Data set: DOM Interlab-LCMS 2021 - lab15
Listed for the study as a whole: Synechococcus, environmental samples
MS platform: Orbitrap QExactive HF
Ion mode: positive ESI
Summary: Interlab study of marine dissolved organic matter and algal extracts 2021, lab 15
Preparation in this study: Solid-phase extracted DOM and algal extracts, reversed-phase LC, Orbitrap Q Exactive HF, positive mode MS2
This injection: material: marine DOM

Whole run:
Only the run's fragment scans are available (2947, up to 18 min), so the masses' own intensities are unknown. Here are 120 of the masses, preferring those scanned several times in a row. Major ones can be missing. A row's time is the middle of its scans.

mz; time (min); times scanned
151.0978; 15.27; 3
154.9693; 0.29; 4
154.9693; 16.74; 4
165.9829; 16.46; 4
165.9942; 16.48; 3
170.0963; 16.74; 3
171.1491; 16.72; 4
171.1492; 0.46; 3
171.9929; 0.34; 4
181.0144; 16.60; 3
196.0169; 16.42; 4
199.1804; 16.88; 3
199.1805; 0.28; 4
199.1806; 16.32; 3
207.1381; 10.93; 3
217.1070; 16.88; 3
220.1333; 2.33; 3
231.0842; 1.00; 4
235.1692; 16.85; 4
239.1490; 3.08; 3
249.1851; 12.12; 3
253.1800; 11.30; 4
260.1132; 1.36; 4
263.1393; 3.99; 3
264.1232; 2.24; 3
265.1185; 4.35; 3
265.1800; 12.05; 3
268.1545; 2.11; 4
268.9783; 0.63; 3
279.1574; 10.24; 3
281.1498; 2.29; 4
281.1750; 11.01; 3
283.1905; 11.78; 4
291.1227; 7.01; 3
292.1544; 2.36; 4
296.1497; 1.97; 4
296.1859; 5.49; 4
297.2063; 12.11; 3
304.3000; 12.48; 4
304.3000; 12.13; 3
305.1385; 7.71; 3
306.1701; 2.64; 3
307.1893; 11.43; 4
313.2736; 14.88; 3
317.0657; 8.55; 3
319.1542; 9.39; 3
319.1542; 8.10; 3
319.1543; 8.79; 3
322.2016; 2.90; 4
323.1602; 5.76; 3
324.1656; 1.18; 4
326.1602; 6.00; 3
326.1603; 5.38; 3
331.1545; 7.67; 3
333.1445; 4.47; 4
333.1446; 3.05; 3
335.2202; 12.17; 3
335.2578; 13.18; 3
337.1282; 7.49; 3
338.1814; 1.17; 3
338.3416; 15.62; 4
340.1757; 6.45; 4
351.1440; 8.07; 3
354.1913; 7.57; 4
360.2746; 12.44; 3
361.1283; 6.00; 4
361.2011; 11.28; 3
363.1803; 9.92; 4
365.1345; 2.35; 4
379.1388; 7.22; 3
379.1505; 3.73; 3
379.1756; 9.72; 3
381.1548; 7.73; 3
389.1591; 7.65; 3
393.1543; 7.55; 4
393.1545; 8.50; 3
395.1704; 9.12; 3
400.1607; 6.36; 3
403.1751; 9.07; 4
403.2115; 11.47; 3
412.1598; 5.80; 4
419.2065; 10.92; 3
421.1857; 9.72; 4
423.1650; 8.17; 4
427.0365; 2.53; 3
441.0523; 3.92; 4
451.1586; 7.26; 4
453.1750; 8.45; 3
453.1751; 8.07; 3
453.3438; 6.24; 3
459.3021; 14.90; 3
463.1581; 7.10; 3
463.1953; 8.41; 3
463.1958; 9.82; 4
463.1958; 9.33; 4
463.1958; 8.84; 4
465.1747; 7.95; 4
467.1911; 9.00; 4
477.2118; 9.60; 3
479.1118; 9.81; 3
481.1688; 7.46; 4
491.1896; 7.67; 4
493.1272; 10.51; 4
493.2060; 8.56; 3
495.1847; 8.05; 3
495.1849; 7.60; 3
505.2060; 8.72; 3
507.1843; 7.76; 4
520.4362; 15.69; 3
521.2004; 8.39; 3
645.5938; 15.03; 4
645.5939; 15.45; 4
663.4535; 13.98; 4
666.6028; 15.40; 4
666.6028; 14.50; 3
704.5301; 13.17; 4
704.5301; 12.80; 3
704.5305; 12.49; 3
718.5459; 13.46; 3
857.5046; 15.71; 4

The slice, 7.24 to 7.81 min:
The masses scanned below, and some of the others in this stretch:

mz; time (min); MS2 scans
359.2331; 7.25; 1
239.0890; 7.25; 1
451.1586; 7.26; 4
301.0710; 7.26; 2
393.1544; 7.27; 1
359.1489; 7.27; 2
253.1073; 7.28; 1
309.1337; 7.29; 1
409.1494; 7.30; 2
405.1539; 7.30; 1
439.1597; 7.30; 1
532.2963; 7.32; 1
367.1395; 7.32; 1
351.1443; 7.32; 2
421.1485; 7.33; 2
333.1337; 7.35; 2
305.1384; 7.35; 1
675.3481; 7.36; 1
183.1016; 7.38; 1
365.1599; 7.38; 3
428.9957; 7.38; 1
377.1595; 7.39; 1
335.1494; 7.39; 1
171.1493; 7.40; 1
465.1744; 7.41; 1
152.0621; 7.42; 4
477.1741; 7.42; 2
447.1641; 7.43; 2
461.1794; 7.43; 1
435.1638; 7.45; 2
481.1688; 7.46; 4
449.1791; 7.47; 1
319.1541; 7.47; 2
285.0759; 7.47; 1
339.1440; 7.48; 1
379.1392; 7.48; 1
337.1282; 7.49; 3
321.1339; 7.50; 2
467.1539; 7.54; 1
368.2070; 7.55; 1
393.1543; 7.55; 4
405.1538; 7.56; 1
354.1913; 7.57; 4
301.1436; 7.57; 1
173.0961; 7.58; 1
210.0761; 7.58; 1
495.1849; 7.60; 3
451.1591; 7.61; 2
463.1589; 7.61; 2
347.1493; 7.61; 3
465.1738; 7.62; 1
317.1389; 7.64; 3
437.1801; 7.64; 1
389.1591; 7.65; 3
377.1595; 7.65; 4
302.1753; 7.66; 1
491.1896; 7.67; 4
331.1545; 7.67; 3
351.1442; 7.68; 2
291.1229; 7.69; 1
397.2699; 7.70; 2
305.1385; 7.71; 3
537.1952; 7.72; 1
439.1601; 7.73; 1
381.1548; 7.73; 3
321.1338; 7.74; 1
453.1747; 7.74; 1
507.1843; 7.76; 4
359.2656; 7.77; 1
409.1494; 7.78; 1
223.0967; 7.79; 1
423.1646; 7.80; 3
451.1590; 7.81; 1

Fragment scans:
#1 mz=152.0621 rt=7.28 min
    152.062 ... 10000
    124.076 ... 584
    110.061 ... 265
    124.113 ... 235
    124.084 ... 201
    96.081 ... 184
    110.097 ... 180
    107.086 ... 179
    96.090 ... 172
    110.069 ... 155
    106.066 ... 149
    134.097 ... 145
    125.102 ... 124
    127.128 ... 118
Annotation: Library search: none. No confident formula.

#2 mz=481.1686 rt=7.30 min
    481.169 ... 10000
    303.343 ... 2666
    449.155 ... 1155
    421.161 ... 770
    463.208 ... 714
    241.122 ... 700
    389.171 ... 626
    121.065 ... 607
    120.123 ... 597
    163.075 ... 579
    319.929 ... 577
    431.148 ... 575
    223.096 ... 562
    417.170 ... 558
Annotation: Best ion formula, uncertain: C21H30NaO11+. Another ion of the same compound would help confirm this.

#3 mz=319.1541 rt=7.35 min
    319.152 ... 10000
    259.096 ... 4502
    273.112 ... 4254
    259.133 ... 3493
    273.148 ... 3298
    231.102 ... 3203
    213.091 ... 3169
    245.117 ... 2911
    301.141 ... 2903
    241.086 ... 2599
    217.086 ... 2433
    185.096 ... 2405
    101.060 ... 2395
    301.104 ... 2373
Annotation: Composition C18H23O5+; not identified further.

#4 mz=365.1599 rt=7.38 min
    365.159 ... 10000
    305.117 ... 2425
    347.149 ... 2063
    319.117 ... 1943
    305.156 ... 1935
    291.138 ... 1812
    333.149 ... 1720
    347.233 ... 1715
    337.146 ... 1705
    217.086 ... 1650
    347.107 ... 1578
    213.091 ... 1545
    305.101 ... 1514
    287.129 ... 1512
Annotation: Composition C19H25O7+; not identified further.

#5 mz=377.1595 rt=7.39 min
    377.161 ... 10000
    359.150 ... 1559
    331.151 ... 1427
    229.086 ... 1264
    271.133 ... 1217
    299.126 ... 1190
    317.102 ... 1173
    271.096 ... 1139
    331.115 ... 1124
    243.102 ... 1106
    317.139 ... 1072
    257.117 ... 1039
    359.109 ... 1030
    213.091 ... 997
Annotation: Composition C20H25O7+; not identified further.

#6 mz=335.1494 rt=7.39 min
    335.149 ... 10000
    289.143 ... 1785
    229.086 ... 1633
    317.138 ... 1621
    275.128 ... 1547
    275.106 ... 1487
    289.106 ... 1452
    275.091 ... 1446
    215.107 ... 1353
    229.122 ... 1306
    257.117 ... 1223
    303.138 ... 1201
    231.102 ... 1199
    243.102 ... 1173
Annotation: Composition C18H23O6+; not identified further.

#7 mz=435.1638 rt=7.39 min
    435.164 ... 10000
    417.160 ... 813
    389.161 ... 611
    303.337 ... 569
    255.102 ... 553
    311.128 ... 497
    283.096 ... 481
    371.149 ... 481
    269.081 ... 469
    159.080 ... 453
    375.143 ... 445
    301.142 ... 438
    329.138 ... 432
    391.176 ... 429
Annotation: Best ion formula, uncertain: C22H27O9+. This scan alone may not settle the call.

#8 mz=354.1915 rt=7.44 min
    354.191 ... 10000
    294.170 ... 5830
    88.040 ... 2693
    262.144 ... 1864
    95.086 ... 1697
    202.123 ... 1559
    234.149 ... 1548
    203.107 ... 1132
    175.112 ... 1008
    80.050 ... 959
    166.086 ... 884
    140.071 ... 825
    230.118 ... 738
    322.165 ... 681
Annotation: Ion C18H28NO6+, likely [M+H]+ of C18H27NO6; structure open.
Possible structures for C18H27NO6 [M+H]+ (probability): COC(=O)CC1C(C(C)=CC=CC(C)C(=O)OC)CNC1C(=O)OC (in silico): 14%; something else: 86%

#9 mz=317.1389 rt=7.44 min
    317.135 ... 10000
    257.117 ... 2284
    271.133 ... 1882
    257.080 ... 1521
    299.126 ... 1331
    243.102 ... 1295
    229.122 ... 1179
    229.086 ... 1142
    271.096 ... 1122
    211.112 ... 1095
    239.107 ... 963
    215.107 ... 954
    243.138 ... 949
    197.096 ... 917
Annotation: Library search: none. No confident formula. Losses from the precursor: C2H2O3 to 243.138.

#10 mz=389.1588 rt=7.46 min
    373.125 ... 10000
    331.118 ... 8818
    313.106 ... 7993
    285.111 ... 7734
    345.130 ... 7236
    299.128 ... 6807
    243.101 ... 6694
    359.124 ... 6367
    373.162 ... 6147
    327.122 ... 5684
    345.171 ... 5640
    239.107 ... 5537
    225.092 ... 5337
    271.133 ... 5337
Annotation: Likely metal adduct ion.

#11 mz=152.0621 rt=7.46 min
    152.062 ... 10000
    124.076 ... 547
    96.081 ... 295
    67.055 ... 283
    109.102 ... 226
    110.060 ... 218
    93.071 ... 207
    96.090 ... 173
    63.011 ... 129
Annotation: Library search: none. No confident formula.

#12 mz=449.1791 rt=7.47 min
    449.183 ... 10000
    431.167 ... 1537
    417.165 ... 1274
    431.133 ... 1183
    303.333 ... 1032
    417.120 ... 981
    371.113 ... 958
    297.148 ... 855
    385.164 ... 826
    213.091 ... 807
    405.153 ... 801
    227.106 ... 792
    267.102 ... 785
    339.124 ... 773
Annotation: Best ion formula, uncertain: C23H29O9+. This scan alone may not settle the call.

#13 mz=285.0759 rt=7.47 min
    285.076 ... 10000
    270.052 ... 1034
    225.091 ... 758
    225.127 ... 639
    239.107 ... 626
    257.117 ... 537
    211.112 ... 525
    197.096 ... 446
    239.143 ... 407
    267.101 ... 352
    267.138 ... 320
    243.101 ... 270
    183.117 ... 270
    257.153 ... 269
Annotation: Ion C16H13O5+, likely [M+H]+ of C16H12O5; structure open.

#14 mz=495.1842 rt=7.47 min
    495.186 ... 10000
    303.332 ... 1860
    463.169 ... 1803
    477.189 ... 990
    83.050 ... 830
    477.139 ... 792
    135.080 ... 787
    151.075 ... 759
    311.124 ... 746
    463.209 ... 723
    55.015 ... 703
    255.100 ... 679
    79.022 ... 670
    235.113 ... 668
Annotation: Best ion formula, uncertain: C22H32NaO11+. Another ion of the same compound would help confirm this.

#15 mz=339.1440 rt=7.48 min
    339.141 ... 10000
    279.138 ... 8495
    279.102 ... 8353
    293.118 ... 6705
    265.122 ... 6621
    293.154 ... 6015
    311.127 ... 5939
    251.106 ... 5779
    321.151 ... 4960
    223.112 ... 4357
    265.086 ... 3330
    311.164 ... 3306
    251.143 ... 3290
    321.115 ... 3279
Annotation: Composition C17H23O7+; not identified further. Another ion of the same compound would help confirm this.

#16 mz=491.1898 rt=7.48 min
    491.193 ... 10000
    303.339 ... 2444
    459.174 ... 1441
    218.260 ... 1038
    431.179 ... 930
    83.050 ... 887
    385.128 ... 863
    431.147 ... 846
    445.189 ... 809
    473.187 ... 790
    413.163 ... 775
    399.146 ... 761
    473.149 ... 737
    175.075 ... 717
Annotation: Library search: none. No confident formula. By mass alone: 83.050 C5H7O+.

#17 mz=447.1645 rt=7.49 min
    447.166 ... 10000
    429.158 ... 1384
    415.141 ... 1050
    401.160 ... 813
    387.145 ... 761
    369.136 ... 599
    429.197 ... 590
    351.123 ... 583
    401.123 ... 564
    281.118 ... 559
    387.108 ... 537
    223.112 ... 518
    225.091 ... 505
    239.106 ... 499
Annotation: Ion C23H27O9+, likely [M+H]+ of C23H26O9; structure open.

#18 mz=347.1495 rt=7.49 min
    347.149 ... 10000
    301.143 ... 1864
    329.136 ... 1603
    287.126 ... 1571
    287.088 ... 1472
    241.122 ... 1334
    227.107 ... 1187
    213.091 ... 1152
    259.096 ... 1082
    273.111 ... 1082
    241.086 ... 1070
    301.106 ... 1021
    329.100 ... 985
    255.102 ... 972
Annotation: Composition C19H23O6+; not identified further.

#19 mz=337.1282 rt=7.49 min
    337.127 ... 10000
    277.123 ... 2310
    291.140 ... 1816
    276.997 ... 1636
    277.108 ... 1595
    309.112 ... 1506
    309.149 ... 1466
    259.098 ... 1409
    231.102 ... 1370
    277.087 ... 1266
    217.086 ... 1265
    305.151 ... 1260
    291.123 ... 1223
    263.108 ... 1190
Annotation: Best ion formula, uncertain: C17H21O7+. The call may need more than this one scan.

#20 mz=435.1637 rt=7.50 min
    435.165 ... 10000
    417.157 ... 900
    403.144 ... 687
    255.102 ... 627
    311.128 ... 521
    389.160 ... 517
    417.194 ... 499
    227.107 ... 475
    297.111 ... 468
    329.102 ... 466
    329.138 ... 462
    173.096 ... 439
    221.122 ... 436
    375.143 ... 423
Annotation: Best ion formula, uncertain: C22H27O9+. This scan alone may not settle the call.

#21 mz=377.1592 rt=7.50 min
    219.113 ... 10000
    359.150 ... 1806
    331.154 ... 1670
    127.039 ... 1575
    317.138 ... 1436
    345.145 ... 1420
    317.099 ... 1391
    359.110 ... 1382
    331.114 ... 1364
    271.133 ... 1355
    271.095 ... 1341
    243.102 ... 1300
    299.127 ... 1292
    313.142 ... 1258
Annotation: Composition C20H25O7+; not identified further. This scan alone may not settle the call.

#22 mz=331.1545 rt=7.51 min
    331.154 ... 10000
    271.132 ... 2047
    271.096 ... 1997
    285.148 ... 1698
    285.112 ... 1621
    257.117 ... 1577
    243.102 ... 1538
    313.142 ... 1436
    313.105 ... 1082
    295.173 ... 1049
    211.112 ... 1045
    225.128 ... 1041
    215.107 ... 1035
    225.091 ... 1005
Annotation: Composition C19H23O5+; not identified further. Possibly formed in the source.

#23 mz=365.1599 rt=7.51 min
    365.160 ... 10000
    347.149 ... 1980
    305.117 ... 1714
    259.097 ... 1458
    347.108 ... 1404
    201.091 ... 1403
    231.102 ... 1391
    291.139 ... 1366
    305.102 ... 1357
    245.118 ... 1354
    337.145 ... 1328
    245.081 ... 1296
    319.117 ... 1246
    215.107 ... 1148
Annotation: Composition C19H25O7+; not identified further.

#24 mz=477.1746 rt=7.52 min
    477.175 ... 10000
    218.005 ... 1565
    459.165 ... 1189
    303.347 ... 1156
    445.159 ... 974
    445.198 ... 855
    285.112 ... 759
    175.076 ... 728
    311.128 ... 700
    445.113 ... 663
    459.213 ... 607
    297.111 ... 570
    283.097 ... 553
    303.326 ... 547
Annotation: Best ion formula, uncertain: C22H30NaO10+. This scan alone may not settle the call.

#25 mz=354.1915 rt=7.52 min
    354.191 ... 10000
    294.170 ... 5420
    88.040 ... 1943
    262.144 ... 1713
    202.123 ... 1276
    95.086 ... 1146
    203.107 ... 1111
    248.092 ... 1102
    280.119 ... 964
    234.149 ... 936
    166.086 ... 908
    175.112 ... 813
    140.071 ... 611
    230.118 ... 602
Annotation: Ion C18H28NO6+, likely [M+H]+ of C18H27NO6; structure open.
Possible structures for C18H27NO6 [M+H]+ (probability): COC(=O)CC1C(C(C)=CC=CC(C)C(=O)OC)CNC1C(=O)OC (in silico): 14%; something else: 86%

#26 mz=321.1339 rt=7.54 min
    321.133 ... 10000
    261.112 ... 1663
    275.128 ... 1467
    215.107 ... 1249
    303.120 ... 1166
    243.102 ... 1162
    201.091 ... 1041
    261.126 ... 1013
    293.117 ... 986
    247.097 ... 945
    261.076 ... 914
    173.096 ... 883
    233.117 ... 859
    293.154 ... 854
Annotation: Composition C17H21O6+; not identified further.

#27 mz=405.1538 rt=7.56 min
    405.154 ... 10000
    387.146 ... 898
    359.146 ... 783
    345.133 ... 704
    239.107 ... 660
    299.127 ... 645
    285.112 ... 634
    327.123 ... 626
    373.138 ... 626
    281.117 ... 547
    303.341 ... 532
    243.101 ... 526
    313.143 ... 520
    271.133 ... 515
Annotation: Best ion formula, uncertain: C21H25O8+.

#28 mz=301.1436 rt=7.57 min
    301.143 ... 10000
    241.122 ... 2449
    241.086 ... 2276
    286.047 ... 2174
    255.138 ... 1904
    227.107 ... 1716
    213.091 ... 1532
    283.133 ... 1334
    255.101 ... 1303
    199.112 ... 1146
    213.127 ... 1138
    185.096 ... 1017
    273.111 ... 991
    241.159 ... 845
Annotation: Composition C18H21O4+; not identified further.

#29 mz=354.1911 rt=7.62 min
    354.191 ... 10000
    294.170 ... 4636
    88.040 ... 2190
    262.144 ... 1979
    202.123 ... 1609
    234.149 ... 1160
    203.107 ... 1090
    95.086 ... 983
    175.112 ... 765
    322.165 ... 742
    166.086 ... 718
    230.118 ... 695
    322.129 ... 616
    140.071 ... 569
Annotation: Ion C18H28NO6+, likely [M+H]+ of C18H27NO6; structure open.
Possible structures for C18H27NO6 [M+H]+ (probability): COC(=O)CC1C(C(C)=CC=CC(C)C(=O)OC)CNC1C(=O)OC (in silico): 14%; something else: 86%

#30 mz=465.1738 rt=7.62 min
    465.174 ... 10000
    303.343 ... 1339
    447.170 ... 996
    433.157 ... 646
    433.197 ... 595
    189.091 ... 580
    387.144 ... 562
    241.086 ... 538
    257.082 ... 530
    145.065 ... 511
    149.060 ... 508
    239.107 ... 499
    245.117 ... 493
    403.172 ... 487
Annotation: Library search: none. No confident formula.

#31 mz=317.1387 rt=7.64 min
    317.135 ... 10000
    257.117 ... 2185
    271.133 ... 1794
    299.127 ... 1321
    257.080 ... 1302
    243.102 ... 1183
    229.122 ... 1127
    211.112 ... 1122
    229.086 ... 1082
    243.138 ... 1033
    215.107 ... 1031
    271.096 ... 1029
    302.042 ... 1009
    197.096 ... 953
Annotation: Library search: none. No confident formula. Losses from the precursor: C2H2O3 to 243.138.

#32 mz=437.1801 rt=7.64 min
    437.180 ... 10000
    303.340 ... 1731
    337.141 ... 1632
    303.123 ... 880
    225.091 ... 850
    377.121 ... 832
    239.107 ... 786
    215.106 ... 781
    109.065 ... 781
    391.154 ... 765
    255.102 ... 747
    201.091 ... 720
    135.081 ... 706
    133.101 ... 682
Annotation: Best ion formula, uncertain: C22H29O9+. Another ion of the same compound would help confirm this.

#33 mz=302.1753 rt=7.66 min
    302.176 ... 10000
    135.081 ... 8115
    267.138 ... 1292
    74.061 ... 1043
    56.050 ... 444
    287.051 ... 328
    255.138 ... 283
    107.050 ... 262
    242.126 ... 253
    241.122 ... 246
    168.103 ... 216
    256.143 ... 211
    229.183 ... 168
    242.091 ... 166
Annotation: [M+H]+ of C18H23NO3, probably 4-[2-[4-(3-amino-2-hydroxypropoxy)phenyl]propan-2-yl]phenol, CC(C)(c1ccc(O)cc1)c1ccc(OCC(O)CN)cc1. Likely class: Benzene and substituted derivatives.
Possible structures for C18H23NO3 [M+H]+ (probability): 4-[2-[4-(3-amino-2-hydroxypropoxy)phenyl]propan-2-yl]phenol, CC(C)(c1ccc(O)cc1)c1ccc(OCC(O)CN)cc1: 72%; something else: 28%

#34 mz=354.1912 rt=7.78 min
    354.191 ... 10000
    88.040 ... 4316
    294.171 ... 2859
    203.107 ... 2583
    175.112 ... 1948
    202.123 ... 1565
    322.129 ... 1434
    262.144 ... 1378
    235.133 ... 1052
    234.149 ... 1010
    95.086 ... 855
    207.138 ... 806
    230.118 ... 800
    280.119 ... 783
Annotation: Ion C18H28NO6+, likely [M+H]+ of C18H27NO6; structure open.
Possible structures for C18H27NO6 [M+H]+ (probability): COC(=O)CC1C(C(C)=CC=CC(C)C(=O)OC)CNC1C(=O)OC (in silico): 12%; something else: 88%

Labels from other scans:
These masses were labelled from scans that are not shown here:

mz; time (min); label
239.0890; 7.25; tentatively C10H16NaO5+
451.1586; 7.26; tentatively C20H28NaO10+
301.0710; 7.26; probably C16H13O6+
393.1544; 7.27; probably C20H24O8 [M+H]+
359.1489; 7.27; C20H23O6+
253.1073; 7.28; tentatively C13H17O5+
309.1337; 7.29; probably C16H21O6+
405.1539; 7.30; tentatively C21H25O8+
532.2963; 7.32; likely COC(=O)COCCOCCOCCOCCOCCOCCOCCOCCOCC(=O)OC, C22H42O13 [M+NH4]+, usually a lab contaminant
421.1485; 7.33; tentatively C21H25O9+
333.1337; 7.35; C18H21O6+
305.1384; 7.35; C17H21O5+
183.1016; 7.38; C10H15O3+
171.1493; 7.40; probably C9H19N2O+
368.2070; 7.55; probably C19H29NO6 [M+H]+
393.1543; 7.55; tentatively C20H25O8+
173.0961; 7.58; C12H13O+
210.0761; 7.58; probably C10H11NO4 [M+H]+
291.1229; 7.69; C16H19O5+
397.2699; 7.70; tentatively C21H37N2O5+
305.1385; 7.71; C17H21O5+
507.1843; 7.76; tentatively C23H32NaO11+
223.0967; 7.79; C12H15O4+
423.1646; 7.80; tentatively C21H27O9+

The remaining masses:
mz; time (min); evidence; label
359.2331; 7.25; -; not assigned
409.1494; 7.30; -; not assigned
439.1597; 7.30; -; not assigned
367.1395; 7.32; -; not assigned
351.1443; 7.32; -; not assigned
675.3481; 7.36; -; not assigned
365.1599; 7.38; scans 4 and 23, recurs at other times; probably C19H25O7+ (perhaps background, or a peak's tail)
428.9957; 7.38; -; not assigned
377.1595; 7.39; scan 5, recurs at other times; probably C20H25O7+ (perhaps background, or a peak's tail)
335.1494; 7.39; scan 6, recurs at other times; C18H23O6+ (perhaps background, or a peak's tail)
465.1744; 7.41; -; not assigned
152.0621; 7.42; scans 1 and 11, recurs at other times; not assigned (perhaps background, or a peak's tail)
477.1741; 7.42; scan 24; tentatively C22H30NaO10+
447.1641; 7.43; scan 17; probably C23H26O9 [M+H]+
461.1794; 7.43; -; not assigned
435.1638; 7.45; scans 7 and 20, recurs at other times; tentatively C22H27O9+ (perhaps background, or a peak's tail)
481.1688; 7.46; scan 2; tentatively C21H30NaO11+
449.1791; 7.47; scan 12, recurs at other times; tentatively C23H29O9+ (perhaps background, or a peak's tail)
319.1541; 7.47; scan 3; C18H23O5+
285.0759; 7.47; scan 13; probably C16H12O5 [M+H]+
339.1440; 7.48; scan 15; probably C17H23O7+
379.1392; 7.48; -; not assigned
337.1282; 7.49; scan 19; tentatively C17H21O7+
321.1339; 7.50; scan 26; C17H21O6+
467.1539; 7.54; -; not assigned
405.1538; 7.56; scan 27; tentatively C21H25O8+
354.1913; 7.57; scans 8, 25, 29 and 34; probably C18H27NO6 [M+H]+
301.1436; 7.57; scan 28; probably C18H21O4+
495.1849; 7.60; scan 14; tentatively C22H32NaO11+
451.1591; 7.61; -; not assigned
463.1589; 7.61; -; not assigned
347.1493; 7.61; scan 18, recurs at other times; C19H23O6+ (perhaps background, or a peak's tail)
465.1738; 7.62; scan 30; not assigned
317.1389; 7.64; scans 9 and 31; not assigned
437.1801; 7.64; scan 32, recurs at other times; tentatively C22H29O9+ (perhaps background, or a peak's tail)
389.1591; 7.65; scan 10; probably a metal adduct ion
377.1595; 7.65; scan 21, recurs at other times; probably C20H25O7+ (perhaps background, or a peak's tail)
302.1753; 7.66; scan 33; likely 4-[2-[4-(3-amino-2-hydroxypropoxy)phenyl]propan-2-yl]phenol, C18H23NO3 [M+H]+, usually a lab contaminant
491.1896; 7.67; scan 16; not assigned
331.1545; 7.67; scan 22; C19H23O5+
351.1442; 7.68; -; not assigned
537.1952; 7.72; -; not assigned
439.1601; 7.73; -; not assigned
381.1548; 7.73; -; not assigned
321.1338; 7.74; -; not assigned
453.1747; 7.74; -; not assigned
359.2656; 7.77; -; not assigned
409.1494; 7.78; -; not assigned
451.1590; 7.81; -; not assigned